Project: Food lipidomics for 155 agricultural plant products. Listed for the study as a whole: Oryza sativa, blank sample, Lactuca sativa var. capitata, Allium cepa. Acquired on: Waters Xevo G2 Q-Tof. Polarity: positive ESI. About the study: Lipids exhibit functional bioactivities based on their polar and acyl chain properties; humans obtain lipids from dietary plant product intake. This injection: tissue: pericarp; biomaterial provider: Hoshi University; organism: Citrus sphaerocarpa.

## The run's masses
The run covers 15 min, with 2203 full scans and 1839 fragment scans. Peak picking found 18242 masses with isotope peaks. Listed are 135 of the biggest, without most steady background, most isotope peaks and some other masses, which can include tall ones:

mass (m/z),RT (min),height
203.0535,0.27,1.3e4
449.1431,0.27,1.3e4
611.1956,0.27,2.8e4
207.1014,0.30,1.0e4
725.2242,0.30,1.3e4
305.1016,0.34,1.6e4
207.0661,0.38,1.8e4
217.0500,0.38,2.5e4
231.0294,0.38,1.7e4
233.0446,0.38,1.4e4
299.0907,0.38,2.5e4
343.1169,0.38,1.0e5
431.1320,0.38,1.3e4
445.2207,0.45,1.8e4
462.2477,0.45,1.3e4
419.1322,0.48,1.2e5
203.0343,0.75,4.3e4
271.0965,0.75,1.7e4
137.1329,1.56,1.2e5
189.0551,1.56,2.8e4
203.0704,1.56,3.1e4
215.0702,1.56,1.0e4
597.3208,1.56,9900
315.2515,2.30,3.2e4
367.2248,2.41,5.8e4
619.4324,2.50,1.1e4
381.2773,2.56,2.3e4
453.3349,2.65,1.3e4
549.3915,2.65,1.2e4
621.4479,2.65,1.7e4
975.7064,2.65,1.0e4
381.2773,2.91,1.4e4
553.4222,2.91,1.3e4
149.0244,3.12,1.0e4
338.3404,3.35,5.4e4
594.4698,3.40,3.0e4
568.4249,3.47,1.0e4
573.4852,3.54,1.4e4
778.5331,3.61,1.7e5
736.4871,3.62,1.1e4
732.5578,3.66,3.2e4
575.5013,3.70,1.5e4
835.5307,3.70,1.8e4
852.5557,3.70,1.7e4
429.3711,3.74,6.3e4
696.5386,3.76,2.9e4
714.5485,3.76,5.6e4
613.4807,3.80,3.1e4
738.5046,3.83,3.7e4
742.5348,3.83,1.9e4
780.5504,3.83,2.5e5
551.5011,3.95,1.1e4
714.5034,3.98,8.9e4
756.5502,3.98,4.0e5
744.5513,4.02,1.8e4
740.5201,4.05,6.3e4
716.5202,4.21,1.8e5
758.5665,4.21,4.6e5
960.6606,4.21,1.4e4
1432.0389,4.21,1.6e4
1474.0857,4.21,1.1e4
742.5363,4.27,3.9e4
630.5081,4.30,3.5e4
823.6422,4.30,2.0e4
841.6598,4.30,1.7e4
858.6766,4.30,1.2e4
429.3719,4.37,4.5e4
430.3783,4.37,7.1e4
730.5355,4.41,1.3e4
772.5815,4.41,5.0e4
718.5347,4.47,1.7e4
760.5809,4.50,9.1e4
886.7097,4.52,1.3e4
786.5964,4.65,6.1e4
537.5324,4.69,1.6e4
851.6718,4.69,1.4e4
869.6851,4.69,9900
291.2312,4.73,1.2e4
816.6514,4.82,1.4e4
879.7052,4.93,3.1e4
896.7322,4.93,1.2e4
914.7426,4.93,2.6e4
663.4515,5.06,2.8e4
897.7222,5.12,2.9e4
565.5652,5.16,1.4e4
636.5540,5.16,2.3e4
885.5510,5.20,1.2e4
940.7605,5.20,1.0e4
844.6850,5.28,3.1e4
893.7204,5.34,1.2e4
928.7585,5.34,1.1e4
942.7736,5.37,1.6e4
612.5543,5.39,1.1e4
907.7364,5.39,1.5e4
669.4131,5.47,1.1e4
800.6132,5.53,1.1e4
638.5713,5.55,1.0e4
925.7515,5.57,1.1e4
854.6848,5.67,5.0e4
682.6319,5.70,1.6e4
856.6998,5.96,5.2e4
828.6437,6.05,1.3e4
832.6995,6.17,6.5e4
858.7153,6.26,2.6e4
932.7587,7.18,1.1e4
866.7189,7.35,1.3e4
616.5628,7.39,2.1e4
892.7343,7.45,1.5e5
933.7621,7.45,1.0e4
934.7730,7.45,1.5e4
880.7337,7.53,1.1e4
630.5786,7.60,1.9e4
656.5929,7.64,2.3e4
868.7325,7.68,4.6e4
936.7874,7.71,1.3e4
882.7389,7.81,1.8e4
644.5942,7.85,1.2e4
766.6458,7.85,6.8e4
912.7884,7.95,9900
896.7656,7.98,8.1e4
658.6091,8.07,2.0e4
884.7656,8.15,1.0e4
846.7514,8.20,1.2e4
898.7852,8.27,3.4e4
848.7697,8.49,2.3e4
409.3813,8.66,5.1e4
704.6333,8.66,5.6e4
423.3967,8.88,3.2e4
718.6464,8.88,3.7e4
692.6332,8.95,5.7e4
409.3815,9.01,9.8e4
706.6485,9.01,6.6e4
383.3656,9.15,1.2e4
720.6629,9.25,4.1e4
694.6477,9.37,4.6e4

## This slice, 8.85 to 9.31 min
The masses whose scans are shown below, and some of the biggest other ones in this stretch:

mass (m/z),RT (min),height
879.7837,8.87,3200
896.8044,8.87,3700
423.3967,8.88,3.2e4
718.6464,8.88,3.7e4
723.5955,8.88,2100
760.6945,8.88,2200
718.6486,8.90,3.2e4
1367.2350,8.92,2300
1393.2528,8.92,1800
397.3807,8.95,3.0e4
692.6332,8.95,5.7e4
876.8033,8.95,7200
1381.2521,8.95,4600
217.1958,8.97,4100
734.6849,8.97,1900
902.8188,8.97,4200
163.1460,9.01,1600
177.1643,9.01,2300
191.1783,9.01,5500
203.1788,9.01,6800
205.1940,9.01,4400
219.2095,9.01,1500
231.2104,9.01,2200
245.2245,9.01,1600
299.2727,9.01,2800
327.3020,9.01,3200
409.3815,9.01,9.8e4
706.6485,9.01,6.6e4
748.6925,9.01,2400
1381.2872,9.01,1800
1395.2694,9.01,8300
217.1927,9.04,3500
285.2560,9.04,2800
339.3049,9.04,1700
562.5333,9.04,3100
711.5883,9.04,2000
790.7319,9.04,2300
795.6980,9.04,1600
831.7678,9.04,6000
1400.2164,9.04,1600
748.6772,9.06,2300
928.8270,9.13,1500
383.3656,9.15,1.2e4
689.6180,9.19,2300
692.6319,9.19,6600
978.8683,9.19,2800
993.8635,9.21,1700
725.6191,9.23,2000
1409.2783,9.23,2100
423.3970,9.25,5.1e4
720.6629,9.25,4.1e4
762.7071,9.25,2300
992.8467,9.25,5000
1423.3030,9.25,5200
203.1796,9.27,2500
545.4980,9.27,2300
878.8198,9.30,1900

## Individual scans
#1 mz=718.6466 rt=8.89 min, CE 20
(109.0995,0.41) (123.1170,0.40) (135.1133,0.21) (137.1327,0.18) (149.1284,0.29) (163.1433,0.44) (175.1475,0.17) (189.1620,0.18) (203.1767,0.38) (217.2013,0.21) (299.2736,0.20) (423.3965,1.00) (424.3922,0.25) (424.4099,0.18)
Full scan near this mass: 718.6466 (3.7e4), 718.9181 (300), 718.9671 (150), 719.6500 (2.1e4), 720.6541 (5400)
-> Best ion formula, uncertain: C49H84NO2+. A better scan would help confirm this. Much of the strong signal is not assigned to this ion.

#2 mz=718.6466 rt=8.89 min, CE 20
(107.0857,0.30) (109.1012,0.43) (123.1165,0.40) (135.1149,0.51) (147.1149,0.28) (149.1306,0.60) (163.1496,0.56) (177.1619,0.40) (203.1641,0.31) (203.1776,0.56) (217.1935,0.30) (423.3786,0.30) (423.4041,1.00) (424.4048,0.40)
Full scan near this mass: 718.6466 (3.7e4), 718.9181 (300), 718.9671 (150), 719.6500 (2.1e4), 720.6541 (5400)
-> Best ion formula, uncertain: C49H84NO2+. A better scan would help confirm this.

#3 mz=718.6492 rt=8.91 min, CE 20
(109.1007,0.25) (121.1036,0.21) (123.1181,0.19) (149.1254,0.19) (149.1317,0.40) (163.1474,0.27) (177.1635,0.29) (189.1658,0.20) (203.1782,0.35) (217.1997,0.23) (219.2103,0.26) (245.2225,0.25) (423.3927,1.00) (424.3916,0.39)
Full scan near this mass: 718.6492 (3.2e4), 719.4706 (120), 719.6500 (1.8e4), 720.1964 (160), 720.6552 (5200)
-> The ion is C49H84NO2+. A better scan would help confirm this.

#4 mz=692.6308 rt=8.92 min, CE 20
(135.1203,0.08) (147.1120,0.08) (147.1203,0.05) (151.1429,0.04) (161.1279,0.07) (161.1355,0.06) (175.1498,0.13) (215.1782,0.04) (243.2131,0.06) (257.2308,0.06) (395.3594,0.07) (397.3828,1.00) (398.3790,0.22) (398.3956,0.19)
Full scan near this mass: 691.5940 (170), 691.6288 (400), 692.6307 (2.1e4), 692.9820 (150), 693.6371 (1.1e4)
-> The ion is C47H82NO2+. Likely class: Steroids and steroid derivatives. A better scan would help confirm this.
Peak assignments: 398.3790 C28H48N+; 397.3828 C29H49+; 215.1782 C16H23+

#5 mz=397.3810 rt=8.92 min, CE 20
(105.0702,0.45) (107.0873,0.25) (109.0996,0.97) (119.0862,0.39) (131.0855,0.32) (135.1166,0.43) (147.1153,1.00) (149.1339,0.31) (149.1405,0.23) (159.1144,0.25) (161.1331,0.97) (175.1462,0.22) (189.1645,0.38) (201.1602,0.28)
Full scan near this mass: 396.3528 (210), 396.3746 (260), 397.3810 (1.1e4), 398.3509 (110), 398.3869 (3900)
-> Elutes with scan 4, whose fragments include this mass, so it may be a piece broken off in the ion source. From this scan alone: Best ion formula, uncertain: C29H49+. A better scan would help confirm this.

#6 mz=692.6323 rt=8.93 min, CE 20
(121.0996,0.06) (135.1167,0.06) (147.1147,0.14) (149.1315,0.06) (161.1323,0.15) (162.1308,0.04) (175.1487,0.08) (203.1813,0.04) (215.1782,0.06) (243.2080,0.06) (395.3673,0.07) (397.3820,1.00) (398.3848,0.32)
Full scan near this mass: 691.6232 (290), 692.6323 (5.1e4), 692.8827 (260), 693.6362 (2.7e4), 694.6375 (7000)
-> Likely formula C47H78O2 ([M+NH4]+, ion C47H82NO2+). Likely class: Steroids and steroid derivatives.
Chance of each structure for C47H78O2 [M+NH4]+: CCCCCC=CCC=CCC=CCCCCC(=O)OC1CCC2(C)C(=CCC3C2CCC2(C)C(C(C)CCC(CC)C(C)C)CCC32)C1: 0.46; none of these: 0.54
Peak assignments: 397.3820 C29H49+; 395.3673 C29H47+; 215.1782 C16H23+; 175.1487 C13H19+; 161.1323 C12H17+; 149.1315 C11H17+; 135.1167 C10H15+

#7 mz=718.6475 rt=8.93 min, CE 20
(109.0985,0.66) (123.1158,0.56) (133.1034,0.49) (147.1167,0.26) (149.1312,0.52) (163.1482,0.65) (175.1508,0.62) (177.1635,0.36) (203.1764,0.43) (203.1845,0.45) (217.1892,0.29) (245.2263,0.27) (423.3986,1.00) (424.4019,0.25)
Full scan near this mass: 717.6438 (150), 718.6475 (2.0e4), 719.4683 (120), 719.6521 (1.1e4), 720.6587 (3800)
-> Likely formula C49H80O2 ([M+NH4]+, ion C49H84NO2+).

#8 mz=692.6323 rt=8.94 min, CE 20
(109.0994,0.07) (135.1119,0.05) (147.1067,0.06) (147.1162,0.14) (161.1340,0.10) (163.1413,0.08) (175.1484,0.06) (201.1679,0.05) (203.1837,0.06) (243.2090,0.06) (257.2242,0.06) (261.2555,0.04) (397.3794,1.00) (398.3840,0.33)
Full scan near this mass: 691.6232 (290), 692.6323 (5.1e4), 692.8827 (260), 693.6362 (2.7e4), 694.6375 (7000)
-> The ion is C47H82NO2+. A better scan would help confirm this.

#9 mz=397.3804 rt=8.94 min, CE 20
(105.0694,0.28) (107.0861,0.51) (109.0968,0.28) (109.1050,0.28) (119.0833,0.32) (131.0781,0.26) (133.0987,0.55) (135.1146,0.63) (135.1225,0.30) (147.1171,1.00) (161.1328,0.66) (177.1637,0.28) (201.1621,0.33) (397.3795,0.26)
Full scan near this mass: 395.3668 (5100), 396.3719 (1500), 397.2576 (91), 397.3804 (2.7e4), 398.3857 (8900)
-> Elutes with scan 6, whose fragments include this mass, so it may be a piece formed before the scan. Going by this scan only: The ion is C29H49+. May be an in-source fragment. Much of the strong signal is not assigned to this ion.

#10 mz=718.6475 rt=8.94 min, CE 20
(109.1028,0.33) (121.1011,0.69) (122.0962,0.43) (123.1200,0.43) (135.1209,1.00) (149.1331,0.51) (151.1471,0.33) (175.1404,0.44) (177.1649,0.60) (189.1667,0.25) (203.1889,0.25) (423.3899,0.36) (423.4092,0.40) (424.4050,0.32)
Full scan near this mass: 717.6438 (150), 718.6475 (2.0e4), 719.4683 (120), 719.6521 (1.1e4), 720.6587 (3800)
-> Best ion formula, uncertain: C49H84NO2+.

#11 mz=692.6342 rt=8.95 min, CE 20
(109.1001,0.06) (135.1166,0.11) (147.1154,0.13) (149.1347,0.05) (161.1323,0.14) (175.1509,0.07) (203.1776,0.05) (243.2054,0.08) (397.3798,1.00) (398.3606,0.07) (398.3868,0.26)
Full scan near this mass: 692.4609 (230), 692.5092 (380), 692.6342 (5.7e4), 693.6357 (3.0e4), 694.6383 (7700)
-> The ion is C47H82NO2+. A better scan would help confirm this.

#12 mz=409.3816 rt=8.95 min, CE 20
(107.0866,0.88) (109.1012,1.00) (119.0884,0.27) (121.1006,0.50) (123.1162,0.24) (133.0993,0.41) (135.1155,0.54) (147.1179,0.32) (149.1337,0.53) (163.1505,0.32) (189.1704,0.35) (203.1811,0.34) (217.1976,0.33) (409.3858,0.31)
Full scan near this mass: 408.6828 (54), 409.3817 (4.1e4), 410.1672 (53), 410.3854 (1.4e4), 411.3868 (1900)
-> The ion is C30H49+. May be an in-source fragment.

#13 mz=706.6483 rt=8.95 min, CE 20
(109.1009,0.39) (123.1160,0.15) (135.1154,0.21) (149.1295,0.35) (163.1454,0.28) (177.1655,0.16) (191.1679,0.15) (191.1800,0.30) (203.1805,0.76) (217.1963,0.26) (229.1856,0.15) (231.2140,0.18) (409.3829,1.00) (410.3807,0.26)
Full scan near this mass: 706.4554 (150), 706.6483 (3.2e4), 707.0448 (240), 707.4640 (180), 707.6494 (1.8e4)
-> The ion is C48H84NO2+. A better scan would help confirm this.
Peak assignments: 410.3807 C29H48N+; 409.3829 C30H49+; 217.1963 C16H25+; 203.1805 C15H23+; 191.1800 C14H23+; 191.1679 C13H21N+•; 123.1160 C9H15+; 109.1009 C8H13+

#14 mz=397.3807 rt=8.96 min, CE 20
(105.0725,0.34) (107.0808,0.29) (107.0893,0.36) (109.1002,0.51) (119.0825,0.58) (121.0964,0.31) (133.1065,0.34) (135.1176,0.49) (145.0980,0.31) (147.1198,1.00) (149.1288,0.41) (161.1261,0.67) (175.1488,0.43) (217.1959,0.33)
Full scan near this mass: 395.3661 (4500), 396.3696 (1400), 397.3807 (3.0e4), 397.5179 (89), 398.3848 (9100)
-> Comes out with scan 6, which has this ion among its fragments, so it may be a piece formed before the scan. Going by this scan only: Best ion formula, uncertain: C29H49+. May be an in-source fragment. Much of the strong signal is not assigned to this ion.

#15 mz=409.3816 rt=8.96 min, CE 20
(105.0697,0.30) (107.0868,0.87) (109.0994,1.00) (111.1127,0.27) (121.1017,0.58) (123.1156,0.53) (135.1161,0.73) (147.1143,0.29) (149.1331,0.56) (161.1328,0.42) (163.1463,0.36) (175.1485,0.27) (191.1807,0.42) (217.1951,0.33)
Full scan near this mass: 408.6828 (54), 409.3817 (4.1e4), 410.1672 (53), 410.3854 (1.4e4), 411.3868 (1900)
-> Elutes with scan 13, which has this ion among its fragments, so it may be a piece formed before the scan. Going by this scan only: The ion is C30H49+. May be an in-source fragment.

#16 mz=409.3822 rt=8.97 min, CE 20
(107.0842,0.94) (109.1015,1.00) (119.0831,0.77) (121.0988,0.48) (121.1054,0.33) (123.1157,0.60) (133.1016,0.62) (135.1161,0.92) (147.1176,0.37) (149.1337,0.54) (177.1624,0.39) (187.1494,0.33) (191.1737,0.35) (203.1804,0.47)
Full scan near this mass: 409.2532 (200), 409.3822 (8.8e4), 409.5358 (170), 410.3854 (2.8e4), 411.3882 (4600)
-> Comes out with scan 13, which has this ion among its fragments, so it may be a piece formed before the scan. Without that clue: The ion is C30H49+. May be an in-source fragment.

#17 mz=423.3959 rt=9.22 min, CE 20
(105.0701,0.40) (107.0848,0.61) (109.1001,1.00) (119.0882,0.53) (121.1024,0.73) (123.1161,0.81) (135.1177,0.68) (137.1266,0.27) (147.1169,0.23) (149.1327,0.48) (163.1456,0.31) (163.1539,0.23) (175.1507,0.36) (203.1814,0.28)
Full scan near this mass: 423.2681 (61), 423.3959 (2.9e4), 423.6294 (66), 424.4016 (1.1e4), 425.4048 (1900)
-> Best ion formula, uncertain: C31H51+. May be an in-source fragment.
Peak assignments: 149.1327 C11H17+; 147.1169 C11H15+; 135.1177 C10H15+; 123.1161 C9H15+; 109.1001 C8H13+; 107.0848 C8H11+; 105.0701 C8H9+

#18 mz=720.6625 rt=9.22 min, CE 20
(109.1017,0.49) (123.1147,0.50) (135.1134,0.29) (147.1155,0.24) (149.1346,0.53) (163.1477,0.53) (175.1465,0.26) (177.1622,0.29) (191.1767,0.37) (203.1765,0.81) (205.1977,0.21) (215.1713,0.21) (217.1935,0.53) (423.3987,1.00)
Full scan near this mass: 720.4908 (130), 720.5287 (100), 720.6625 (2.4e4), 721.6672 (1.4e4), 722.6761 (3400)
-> Best ion formula, uncertain: C49H86NO2+. A better scan would help confirm this.

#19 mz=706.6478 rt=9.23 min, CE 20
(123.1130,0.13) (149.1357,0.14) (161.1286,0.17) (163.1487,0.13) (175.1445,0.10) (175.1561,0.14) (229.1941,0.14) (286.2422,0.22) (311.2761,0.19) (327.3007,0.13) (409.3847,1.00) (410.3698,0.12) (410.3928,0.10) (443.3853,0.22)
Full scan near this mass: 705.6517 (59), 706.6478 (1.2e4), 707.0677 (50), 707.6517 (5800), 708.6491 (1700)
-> Likely formula C48H80O2 ([M+NH4]+, ion C48H84NO2+). Likely class: Steroids and steroid derivatives.
Chance of each structure for C48H80O2 [M+NH4]+: CCCCCC=CCC=CCCCCCCCCCC(=O)OC1CCC2(C)C(=CCC3C2CCC2(C)C(C(C)C=CC(C)C(C)C)CCC32)C1: 0.39; CCCCCCCCCC=CC=CCCCCCC(=O)OC1CCC2(C)C(=CCC3C2CCC2(C)C(C(C)C=CC(CC)C(C)C)CCC32)C1: 0.08; SE 28:1/20:3, CCCCCC=CCC=CCC=CCCCCCCC(=O)OC1CCC2(C)C(=CCC3C2CCC2(C)C(C(C)CCC(C)C(C)C)CCC32)C1: 0.05; none of these: 0.48
Peak assignments: 443.3853 C30H51O2+; 410.3928 C30H50+•; 409.3847 C30H49+; 229.1941 C17H25+; 163.1487 C12H19+

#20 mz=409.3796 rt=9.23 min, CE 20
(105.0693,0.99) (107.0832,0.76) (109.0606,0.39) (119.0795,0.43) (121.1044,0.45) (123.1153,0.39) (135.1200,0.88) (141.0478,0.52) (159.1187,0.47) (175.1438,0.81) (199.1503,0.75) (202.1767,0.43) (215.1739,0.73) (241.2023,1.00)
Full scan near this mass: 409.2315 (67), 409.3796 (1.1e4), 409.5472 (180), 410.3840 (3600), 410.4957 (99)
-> Comes out with scan 19, whose fragments include this mass, so it may be a piece broken off in the ion source. Going by this scan only: Low-mass fragments fit 105.0693 C8H9+.

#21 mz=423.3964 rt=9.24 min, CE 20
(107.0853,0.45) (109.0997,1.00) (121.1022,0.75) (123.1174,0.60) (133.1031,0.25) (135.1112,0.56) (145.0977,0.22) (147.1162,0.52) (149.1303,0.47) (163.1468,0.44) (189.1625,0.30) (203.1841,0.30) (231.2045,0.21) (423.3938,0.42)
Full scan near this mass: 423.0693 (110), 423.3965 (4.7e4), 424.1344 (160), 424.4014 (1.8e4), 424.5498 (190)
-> Appears at about the same time as scan 18, whose fragments include this mass, so it may be a piece broken off in the ion source. Without that clue: The ion is C31H51+. May be an in-source fragment. Much of the strong signal is not assigned to this ion.

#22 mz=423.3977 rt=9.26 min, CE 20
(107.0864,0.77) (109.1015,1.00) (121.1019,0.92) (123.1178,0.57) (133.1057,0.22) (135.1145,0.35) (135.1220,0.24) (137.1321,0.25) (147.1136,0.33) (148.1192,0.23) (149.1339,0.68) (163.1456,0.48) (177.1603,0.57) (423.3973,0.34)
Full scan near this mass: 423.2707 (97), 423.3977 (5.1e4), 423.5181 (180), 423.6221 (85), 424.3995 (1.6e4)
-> Appears at about the same time as scan 18, which has this ion among its fragments, so it may be a piece broken off in the ion source. Going by this scan only: Best ion formula, uncertain: C31H51+. May be an in-source fragment.

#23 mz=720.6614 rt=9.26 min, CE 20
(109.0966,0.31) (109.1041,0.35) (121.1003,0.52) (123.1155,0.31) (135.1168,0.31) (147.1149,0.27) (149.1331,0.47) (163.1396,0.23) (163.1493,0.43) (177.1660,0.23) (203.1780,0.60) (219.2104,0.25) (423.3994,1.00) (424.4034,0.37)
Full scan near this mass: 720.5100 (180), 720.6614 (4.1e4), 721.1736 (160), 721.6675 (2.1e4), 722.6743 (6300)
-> Best ion formula, uncertain: C49H86NO2+. A better scan would help confirm this.

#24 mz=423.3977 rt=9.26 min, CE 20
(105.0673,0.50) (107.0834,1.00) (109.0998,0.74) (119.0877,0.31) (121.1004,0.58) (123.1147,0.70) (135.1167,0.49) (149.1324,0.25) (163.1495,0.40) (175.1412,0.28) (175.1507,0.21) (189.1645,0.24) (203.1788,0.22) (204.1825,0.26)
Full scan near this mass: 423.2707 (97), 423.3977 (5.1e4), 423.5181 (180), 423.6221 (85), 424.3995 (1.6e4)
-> Elutes with scan 18, which has this ion among its fragments, so it may be a piece formed before the scan. Going by this scan only: Best ion formula, uncertain: C31H51+. May be an in-source fragment. Much of the strong signal is not assigned to this ion.

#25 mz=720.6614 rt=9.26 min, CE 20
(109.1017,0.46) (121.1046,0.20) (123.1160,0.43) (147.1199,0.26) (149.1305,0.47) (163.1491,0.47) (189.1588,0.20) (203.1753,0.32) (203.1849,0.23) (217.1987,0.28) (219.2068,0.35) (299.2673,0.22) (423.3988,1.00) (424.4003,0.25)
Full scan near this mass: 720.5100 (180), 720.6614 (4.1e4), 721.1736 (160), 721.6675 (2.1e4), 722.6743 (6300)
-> Best ion formula, uncertain: C49H86NO2+. A better scan would help confirm this. Much of the strong signal is not assigned to this ion.

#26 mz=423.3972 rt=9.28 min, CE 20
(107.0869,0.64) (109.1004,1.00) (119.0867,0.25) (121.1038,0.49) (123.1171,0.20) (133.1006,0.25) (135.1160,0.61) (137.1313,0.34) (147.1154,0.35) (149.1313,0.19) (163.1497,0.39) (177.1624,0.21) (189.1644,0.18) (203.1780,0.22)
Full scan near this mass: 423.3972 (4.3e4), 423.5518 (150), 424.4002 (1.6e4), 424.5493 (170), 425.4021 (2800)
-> Elutes with scan 18, which has this ion among its fragments, so it may be a piece broken off in the ion source. Going by this scan only: The ion is C31H51+. May be an in-source fragment.

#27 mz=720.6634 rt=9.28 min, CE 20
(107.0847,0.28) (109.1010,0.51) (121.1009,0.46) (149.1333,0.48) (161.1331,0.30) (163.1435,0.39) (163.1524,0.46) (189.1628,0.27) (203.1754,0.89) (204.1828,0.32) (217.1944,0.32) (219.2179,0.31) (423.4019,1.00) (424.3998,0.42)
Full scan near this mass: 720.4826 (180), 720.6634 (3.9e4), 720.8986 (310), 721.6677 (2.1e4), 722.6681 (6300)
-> Best ion formula, uncertain: C49H86NO2+. A better scan would help confirm this.

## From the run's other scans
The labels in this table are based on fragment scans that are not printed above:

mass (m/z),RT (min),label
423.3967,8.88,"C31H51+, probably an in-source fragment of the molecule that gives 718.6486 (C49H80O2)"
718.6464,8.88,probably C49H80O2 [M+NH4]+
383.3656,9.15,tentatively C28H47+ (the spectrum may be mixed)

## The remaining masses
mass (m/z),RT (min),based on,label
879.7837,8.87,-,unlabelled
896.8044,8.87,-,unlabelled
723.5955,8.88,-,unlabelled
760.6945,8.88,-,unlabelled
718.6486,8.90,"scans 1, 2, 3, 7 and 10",probably C49H80O2 [M+NH4]+
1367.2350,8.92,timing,probably [2M+NH4]+ of the molecule that gives 692.6332 (C47H78O2)
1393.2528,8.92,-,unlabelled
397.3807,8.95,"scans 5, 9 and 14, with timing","C29H49+, probably an in-source fragment of the molecule that gives 692.6332 (C47H78O2)"
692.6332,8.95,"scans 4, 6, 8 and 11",probably C47H78O2 [M+NH4]+
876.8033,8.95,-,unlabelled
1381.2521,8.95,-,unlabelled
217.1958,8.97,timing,probably an in-source fragment of the molecule that gives 706.6485 (C48H80O2)
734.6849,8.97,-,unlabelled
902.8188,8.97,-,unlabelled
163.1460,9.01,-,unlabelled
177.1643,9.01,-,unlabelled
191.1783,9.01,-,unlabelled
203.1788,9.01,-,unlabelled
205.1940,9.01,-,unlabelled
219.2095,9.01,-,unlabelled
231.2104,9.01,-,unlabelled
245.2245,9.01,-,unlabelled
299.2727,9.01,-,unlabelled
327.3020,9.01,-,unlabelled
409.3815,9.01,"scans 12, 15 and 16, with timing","C30H49+, probably an in-source fragment of the molecule that gives 706.6485 (C48H80O2)"
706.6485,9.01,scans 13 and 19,probably C48H80O2 [M+NH4]+
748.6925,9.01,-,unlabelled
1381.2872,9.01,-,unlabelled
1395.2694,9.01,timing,probably [2M+NH4]+ of the molecule that gives 706.6485 (C48H80O2)
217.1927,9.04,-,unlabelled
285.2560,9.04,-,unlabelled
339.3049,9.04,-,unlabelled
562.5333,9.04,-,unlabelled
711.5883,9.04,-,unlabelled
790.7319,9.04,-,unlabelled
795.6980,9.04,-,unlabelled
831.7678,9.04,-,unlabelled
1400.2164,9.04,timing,probably [2M+Na]+ of the molecule that gives 706.6485 (C48H80O2)
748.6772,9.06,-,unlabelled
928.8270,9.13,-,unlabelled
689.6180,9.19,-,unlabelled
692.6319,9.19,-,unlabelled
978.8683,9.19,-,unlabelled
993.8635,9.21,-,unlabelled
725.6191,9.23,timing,probably [M+Na]+ of the molecule that gives 720.6629 (tentatively C49H82O2)
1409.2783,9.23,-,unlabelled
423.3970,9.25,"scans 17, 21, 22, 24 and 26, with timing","C31H51+, probably an in-source fragment of the molecule that gives 720.6629 (tentatively C49H82O2)"
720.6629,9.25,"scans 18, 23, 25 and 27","tentatively C49H86NO2+, which with 725.6191, 1423.3030 and 423.3970 fits [M+NH4]+ of C49H82O2"
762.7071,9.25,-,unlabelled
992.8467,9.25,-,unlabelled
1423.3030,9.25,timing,probably [2M+NH4]+ of the molecule that gives 720.6629 (tentatively C49H82O2)
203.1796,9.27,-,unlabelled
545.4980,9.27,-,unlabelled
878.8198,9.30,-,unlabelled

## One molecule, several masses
- At 8.90 min, 2 masses probably come from one molecule, C49H80O2: 718.6486 [M+NH4]+ and 423.3967 fragment.
- At 8.95 min, 3 masses probably come from one molecule, C47H78O2: 692.6332 [M+NH4]+, 1367.2350 [2M+NH4]+ and 397.3807 fragment.
- At 9.01 min, 5 masses probably come from one molecule, C48H80O2: 706.6485 [M+NH4]+, 1400.2164 [2M+Na]+, 1395.2694 [2M+NH4]+, 217.1958 fragment and 409.3815 fragment.
- At 9.25 min, 4 masses probably come from one molecule, C49H82O2: 720.6629 [M+NH4]+, 725.6191 [M+Na]+, 1423.3030 [2M+NH4]+ and 423.3970 fragment.